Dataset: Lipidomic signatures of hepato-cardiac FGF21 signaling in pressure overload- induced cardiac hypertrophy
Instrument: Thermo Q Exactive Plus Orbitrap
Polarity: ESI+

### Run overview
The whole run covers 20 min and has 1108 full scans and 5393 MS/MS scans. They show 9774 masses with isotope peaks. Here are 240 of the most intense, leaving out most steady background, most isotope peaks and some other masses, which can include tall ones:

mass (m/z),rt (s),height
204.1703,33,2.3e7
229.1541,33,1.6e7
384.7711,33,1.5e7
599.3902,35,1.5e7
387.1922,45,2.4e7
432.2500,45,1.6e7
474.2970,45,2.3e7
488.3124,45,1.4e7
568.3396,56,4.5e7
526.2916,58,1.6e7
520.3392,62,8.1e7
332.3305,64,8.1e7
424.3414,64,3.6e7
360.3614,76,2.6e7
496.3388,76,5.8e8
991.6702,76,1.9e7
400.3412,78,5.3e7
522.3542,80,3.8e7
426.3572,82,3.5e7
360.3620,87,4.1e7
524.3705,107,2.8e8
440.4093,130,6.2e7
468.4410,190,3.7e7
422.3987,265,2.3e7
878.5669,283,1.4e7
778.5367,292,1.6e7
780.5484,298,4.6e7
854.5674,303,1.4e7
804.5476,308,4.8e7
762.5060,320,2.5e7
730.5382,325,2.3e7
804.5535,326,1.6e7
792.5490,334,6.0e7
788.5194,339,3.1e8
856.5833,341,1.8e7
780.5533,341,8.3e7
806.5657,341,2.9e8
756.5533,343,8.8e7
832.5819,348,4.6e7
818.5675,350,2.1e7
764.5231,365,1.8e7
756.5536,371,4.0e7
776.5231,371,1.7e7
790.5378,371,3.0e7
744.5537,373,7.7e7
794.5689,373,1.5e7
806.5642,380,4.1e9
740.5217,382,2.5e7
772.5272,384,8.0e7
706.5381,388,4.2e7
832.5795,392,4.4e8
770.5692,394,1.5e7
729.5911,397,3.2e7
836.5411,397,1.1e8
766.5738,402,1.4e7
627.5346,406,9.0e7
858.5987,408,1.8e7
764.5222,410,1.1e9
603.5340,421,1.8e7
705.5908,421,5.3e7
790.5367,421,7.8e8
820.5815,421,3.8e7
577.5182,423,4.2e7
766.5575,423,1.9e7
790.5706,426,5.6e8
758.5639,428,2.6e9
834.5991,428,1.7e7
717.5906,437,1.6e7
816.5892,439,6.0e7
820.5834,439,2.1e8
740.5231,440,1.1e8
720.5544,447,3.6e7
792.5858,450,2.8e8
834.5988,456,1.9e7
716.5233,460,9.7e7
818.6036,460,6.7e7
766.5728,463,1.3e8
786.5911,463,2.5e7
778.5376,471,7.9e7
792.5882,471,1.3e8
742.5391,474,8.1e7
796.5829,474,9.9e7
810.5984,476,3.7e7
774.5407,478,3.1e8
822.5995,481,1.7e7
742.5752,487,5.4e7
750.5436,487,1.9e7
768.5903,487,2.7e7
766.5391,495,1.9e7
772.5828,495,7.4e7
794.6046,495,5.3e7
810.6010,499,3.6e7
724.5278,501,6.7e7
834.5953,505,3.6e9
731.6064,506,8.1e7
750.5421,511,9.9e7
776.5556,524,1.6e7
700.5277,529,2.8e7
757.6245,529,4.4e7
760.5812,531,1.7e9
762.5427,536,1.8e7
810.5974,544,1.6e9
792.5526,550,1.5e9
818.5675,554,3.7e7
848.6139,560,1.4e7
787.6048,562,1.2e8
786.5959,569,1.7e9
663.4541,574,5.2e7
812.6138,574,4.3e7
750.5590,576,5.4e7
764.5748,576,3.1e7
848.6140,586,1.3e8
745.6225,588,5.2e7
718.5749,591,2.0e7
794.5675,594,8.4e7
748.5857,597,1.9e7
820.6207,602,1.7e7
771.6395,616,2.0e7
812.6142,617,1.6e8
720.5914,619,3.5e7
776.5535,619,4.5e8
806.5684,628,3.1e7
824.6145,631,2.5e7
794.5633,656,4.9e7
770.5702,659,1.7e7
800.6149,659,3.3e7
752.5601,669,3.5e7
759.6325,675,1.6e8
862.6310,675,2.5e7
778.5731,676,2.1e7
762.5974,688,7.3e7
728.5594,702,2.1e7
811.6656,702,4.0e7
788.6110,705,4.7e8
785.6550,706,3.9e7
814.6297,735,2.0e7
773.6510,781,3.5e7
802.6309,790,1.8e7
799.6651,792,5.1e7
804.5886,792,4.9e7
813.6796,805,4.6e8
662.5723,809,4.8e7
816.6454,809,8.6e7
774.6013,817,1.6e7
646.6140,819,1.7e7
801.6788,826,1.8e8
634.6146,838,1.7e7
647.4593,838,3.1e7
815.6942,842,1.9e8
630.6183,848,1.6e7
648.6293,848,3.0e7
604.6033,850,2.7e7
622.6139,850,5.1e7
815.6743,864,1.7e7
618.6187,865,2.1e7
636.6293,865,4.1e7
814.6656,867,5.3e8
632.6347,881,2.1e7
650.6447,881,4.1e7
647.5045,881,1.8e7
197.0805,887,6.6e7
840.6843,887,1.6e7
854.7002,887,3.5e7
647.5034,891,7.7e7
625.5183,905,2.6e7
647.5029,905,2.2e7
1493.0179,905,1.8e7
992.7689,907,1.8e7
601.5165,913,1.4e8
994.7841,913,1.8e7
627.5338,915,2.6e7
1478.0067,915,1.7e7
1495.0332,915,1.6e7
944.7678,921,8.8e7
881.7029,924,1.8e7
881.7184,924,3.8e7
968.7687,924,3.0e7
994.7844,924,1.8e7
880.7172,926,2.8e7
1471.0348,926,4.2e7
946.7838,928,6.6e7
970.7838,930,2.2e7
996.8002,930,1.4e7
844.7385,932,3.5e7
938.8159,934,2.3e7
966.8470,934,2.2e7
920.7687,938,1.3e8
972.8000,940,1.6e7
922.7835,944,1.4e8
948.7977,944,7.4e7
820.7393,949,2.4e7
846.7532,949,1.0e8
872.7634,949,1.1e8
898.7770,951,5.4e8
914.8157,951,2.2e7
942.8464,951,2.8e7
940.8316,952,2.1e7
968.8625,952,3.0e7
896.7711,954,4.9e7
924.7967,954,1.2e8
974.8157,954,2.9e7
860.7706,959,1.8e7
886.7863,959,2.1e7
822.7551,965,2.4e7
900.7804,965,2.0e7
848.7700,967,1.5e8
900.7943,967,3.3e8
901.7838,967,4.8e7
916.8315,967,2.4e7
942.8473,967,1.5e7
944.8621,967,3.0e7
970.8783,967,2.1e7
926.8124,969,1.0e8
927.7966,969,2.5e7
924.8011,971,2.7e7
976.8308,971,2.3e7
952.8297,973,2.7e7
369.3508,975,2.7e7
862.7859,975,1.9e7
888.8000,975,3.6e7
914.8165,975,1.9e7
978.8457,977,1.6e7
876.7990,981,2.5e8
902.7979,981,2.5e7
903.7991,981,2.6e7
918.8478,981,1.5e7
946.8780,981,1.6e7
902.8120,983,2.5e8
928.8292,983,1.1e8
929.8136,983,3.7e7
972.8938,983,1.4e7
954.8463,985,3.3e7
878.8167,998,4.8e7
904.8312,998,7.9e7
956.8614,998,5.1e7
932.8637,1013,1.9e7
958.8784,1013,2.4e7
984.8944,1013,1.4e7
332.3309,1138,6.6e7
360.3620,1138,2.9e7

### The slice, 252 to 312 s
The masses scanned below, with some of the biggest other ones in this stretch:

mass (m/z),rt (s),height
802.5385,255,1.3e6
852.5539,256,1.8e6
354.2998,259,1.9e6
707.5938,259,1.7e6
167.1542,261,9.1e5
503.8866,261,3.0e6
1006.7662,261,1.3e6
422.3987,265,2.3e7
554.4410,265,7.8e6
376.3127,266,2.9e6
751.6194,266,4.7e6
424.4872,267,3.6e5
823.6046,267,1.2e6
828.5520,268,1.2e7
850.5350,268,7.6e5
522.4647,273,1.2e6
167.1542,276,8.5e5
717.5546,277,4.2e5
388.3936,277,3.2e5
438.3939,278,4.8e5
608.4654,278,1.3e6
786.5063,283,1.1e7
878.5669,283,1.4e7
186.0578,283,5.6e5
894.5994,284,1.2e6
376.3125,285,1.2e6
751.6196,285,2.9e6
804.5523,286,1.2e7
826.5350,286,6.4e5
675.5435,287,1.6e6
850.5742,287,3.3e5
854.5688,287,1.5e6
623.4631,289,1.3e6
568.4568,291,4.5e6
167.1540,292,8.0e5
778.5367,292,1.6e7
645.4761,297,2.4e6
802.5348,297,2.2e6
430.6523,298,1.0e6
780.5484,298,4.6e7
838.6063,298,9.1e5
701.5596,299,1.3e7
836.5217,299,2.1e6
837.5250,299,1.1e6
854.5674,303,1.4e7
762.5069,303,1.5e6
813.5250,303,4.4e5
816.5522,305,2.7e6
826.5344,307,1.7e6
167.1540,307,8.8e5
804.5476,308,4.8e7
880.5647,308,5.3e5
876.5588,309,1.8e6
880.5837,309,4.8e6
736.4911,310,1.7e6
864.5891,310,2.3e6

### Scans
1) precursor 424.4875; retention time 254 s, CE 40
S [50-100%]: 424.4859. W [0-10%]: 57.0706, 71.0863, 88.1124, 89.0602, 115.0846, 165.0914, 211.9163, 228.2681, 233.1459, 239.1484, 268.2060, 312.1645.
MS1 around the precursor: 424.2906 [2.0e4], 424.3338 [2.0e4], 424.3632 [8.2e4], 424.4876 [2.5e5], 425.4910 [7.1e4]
Ion formula probably C29H62N+.
Candidates, with the chance of each:
  N-methyl-N-tetradecyltetradecan-1-amine, CCCCCCCCCCCCCCN(C)CCCCCCCCCCCCCC as [M+H]+: 0.15
  butyl-didodecyl-methylazanium, CCCCCCCCCCCC[N+](C)(CCCC)CCCCCCCCCCCC as [M]+: 0.06
  dimethyl-tetradecyl-tridecylazanium, CCCCCCCCCCCCCC[N+](C)(C)CCCCCCCCCCCCC as [M]+: 0.04
  CCCCCCCCCCCCCC[N+](C)(CCCC)CCCCCCCCCC as [M]+ (in silico): 0.04
  not listed: 0.71
Assigned peaks:
  57.0706 C4H9+
  71.0863 C5H11+
  88.1124 C5H14N+
  228.2681 C15H34N+
  424.4859 precursor

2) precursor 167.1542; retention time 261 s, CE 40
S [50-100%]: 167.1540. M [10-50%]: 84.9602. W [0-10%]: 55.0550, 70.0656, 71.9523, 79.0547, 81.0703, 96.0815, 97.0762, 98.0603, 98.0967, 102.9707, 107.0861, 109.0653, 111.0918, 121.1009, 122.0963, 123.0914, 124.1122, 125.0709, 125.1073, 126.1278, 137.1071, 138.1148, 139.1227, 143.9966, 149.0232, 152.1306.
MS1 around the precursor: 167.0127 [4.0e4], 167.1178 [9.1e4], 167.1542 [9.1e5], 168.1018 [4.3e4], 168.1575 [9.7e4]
The ion is C10H19N2+.

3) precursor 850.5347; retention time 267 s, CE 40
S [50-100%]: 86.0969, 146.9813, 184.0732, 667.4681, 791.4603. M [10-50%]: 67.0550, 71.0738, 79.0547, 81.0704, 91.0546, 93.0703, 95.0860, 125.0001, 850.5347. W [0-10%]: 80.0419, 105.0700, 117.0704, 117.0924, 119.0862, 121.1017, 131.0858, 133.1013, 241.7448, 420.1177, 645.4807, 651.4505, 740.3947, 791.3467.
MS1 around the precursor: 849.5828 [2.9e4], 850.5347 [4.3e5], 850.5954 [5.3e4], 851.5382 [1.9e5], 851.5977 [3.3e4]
Ion C48H78NNaO8P+, likely [M+Na]+ of C48H78NO8P; structure open.
Assigned peaks:
  67.0550 C5H7+
  79.0547 C6H7+
  81.0704 C6H9+
  86.0969 C5H12N+
  91.0546 C7H7+
  93.0703 C7H9+
  95.0860 C7H11+
  105.0700 C8H9+
  117.0704 C9H9+
  117.0924 C6H13O2+
  119.0862 C9H11+
  121.1017 C9H13+
  131.0858 C10H11+
  133.1013 C10H13+
  146.9813 C2H5NaO4P+
  651.4505 C39H65NaO4P+
  791.4603 C45H69NaO8P+
  850.5347 precursor

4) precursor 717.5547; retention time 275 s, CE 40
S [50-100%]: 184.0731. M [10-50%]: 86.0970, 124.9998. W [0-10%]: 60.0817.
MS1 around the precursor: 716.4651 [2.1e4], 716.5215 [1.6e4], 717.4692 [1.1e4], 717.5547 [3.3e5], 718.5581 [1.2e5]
Ion formula probably C39H78N2O7P+.
Assigned peaks:
  60.0817 C3H10N+
  86.0970 C5H12N+
  124.9998 C2H6O4P+

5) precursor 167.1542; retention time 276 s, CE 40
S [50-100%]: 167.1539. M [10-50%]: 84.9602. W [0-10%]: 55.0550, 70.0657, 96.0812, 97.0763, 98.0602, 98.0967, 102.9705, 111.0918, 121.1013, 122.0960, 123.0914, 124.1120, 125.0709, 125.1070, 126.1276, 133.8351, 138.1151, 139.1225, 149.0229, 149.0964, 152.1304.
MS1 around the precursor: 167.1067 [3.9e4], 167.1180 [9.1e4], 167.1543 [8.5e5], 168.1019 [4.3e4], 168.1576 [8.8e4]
The ion is C10H19N2+.
Assigned peaks:
  55.0550 C4H7+
  70.0657 C4H8N+
  96.0812 C6H10N+
  97.0763 C5H9N2+
  98.0967 C6H12N+
  111.0918 C6H11N2+
  121.1013 C9H13+
  122.0960 C8H12N+
  123.0914 C7H11N2+
  124.1120 C8H14N+
  125.1070 C7H13N2+
  126.1276 C8H16N+
  139.1225 C8H15N2+
  167.1539 precursor

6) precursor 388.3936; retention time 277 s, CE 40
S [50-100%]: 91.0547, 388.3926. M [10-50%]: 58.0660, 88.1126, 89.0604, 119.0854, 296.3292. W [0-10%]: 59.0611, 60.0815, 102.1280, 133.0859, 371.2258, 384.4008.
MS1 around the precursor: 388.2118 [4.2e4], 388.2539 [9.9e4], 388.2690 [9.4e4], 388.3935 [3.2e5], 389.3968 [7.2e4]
[M]+ of C27H50N; probably N-Benzyldimethylstearyl ammonium, CCCCCCCCCCCCCCCCCC[N+](C)(C)Cc1ccccc1 or a near isomer. Likely class: Benzene and substituted derivatives. The spectrum may be mixed.
Assigned peaks:
  58.0660 C3H8N+
  60.0815 C3H10N+
  88.1126 C5H14N+
  91.0547 C7H7+
  102.1280 C6H16N+
  119.0854 C9H11+
  388.3926 precursor

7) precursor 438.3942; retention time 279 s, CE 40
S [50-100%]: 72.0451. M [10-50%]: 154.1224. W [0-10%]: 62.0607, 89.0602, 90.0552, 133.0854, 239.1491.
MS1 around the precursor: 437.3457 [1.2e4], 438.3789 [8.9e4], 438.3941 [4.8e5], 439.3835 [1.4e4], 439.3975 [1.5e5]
Ion formula probably C27H52NO3+.
Assigned peaks:
  72.0451 C3H6NO+
  154.1224 C9H16NO+

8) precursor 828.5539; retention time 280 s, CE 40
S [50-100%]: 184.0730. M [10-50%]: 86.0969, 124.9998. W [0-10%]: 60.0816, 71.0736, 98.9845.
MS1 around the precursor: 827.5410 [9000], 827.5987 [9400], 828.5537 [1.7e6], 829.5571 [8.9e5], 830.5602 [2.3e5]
This mass peaks at the same time as that of scan 3, and together they fit one molecule, C48H78NO8P, as [M+Na]+ there and [M+H]+ here. Fragments are those of a phosphatidylcholine. Mass fits PC 40:9, C48H78NO8P, as [M+H]+.
Assigned peaks:
  60.0816 C3H10N+
  86.0969 C5H12N+
  124.9998 C2H6O4P+

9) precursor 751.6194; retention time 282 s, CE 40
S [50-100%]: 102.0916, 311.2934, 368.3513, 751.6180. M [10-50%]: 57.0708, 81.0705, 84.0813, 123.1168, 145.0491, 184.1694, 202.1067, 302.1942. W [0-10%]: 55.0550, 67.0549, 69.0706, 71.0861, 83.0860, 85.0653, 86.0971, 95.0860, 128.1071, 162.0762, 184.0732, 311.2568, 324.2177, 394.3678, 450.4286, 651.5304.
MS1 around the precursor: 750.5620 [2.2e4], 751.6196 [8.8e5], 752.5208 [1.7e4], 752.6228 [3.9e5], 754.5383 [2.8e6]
Fragments with one fitting formula: 123.1168 C9H15+, 95.0860 C7H11+, 84.0813 C5H10N+, 81.0705 C6H9+, 71.0861 C5H11+, 69.0706 C5H9+, 57.0708 C4H9+. Formula candidates: C44H83N2O7+ 0.25.

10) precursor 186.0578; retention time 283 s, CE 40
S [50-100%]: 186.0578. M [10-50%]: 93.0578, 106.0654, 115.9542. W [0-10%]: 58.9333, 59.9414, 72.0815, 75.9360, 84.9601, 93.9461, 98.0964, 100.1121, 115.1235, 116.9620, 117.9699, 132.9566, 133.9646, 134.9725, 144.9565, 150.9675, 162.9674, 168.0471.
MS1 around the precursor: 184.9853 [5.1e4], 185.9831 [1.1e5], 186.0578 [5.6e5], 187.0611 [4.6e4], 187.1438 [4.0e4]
Ion formula probably C8H12NO2S+. This spectrum alone may not be enough to confirm it.

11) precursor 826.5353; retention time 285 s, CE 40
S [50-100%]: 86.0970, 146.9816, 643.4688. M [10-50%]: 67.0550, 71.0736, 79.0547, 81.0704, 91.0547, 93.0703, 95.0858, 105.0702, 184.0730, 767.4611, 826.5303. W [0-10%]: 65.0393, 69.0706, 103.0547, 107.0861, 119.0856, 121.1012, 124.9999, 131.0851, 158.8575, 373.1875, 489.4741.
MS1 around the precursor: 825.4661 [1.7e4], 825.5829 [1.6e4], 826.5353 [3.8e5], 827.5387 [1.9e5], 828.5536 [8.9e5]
Ion C46H78NNaO8P+, likely [M+Na]+ of C46H78NO8P; structure open.
Assigned peaks:
  65.0393 C5H5+
  67.0550 C5H7+
  69.0706 C5H9+
  79.0547 C6H7+
  81.0704 C6H9+
  86.0970 C5H12N+
  91.0547 C7H7+
  93.0703 C7H9+
  95.0858 C7H11+
  103.0547 C8H7+
  105.0702 C8H9+
  107.0861 C8H11+
  119.0856 C9H11+
  121.1012 C9H13+
  131.0851 C10H11+
  146.9816 C2H5NaO4P+
  767.4611 C43H69NaO8P+
  826.5303 precursor

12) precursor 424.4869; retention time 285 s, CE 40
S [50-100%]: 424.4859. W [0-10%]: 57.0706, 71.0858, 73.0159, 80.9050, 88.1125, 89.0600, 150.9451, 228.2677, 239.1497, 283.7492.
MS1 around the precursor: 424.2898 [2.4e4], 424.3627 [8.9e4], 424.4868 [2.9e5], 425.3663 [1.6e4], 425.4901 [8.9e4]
The ion is C29H62N+. This scan alone may not settle the call.

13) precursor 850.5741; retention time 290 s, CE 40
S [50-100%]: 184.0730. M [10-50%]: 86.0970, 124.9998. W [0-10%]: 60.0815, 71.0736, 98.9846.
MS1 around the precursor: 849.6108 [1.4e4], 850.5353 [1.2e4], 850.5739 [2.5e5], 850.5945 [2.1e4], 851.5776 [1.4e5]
Fragments with one fitting formula: 86.0970 C5H12N+, 60.0815 C3H10N+.

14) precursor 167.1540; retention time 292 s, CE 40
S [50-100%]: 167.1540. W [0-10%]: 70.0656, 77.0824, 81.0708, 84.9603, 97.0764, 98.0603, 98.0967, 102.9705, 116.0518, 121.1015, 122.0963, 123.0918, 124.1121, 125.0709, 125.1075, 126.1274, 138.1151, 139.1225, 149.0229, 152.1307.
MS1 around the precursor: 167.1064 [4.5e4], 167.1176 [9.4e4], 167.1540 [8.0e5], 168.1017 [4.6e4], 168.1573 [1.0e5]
The ion is C10H19N2+.
Assigned peaks:
  70.0656 C4H8N+
  81.0708 C6H9+
  97.0764 C5H9N2+
  98.0967 C6H12N+
  121.1015 C9H13+
  122.0963 C8H12N+
  123.0918 C7H11N2+
  124.1121 C8H14N+
  125.1075 C7H13N2+
  126.1274 C8H16N+
  139.1225 C8H15N2+
  167.1540 precursor

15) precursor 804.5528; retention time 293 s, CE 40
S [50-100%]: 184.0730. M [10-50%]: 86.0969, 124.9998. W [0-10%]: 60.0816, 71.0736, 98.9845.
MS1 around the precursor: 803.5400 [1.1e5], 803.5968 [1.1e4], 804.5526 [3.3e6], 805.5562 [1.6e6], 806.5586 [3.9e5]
Appears at about the same time as scan 11, and the two masses fit one molecule, C46H78NO8P, as [M+Na]+ there and [M+H]+ here. Lipid: PC 38:7 (C46H78NO8P, [M+H]+).
Assigned peaks:
  60.0816 C3H10N+
  86.0969 C5H12N+
  98.9845 H4O4P+
  124.9998 C2H6O4P+

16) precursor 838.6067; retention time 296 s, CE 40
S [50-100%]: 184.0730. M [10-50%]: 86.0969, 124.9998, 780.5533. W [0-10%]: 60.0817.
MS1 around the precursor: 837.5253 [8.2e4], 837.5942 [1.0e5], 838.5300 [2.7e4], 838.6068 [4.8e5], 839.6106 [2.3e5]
Fragments with one fitting formula: 86.0969 C5H12N+, 60.0817 C3H10N+.

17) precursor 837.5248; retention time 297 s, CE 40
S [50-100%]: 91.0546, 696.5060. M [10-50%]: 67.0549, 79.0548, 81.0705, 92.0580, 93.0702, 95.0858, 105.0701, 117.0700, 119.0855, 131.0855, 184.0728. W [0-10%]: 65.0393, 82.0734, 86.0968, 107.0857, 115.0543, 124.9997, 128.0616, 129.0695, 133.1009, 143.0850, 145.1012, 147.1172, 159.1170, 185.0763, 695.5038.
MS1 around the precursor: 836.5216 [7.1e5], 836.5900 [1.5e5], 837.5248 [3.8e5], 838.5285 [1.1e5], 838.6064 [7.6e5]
The ion is C49H75NO8P+. What was isolated is the M+1 isotope of that ion.

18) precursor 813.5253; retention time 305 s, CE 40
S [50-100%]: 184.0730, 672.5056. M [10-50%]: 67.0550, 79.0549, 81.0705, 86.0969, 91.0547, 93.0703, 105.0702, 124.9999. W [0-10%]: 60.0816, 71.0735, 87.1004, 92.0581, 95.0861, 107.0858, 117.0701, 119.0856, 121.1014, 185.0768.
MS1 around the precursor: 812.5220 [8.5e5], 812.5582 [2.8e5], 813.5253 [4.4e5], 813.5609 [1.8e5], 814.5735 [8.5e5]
The ion is C47H75NO8P+. Likely class: Glycerophospholipids. What was isolated is the M+1 isotope of that ion.

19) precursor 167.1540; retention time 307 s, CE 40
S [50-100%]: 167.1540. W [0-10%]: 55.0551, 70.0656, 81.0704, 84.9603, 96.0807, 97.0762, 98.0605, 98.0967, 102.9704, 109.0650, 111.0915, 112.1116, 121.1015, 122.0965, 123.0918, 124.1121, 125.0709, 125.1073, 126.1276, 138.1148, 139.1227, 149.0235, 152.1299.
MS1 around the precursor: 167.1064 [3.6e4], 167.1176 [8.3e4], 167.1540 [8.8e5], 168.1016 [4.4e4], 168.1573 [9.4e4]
The ion is C10H19N2+.
Assigned peaks:
  55.0551 C4H7+
  70.0656 C4H8N+
  81.0704 C6H9+
  96.0807 C6H10N+
  97.0762 C5H9N2+
  98.0967 C6H12N+
  111.0915 C6H11N2+
  112.1116 C7H14N+
  121.1015 C9H13+
  122.0965 C8H12N+
  123.0918 C7H11N2+
  124.1121 C8H14N+
  125.1073 C7H13N2+
  126.1276 C8H16N+
  139.1227 C8H15N2+
  167.1540 precursor

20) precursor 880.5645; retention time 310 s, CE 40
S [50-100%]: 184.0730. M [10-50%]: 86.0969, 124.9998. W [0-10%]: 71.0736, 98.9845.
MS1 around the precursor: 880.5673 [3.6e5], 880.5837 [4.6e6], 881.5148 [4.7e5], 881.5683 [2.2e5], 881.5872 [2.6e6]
Tentatively the lipid PC 44:12 (C52H80NO8P, [M+H]+). What was isolated is the M+2 isotope of that ion. The spectrum may be mixed.

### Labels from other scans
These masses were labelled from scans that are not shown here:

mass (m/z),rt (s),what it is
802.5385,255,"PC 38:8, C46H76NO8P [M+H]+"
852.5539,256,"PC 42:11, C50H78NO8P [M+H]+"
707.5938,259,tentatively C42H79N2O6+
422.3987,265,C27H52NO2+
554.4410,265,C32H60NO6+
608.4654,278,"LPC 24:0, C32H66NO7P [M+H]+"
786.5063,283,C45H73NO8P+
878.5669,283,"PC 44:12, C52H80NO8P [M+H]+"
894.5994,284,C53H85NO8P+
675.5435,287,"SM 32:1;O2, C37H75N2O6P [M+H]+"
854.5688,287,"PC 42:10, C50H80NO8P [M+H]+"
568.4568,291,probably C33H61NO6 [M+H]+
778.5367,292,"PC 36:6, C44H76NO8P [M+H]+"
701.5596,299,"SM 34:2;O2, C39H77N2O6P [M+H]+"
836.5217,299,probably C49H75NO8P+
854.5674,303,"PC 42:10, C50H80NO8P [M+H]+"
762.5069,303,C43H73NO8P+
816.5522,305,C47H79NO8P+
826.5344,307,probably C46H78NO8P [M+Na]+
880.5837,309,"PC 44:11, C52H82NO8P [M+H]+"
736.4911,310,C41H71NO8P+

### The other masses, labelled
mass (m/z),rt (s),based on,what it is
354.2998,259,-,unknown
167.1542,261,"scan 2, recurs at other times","probably C10H19N2+ (perhaps background, or a peak's tail)"
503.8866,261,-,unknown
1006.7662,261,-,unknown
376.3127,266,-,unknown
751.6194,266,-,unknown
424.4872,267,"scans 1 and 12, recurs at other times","tentatively C29H62N+ (perhaps background, or a peak's tail)"
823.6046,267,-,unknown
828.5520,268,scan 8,"PC 40:9, C48H78NO8P [M+H]+"
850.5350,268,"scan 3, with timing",probably [M+Na]+ of the molecule that gives 828.5520 (PC 40:9)
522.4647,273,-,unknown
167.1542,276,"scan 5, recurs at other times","C10H19N2+ (perhaps background, or a peak's tail)"
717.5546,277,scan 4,tentatively C39H78N2O7P+
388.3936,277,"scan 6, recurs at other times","likely N-Benzyldimethylstearyl ammonium or an isomer, C27H50N [M]+ (the spectrum may be mixed), usually a lab contaminant (perhaps background, or a peak's tail)"
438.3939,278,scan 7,tentatively C27H52NO3+
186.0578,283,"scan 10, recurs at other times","tentatively C8H12NO2S+ (perhaps background, or a peak's tail)"
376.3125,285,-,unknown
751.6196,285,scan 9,unknown
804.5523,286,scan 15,"PC 38:7, C46H78NO8P [M+H]+"
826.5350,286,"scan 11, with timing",probably [M+Na]+ of the molecule that gives 804.5523 (PC 38:7)
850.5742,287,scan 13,unknown
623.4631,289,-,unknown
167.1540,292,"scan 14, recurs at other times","C10H19N2+ (perhaps background, or a peak's tail)"
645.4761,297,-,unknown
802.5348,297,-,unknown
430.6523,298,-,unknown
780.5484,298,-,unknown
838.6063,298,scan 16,unknown
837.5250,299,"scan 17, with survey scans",probably an isotope peak of 836.5217
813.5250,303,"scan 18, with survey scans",probably an isotope peak of 812.5218
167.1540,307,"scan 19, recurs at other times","C10H19N2+ (perhaps background, or a peak's tail)"
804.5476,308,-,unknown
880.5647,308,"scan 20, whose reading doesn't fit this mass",unknown
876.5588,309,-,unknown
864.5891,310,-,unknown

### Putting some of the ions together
- At 268 s, 2 masses probably come from one molecule, PC 40:9 (C48H78NO8P): 828.5520 [M+H]+ and 850.5350 [M+Na]+.
- At 286 s, 2 masses probably come from one molecule, PC 38:7 (C46H78NO8P): 804.5523 [M+H]+ and 826.5350 [M+Na]+.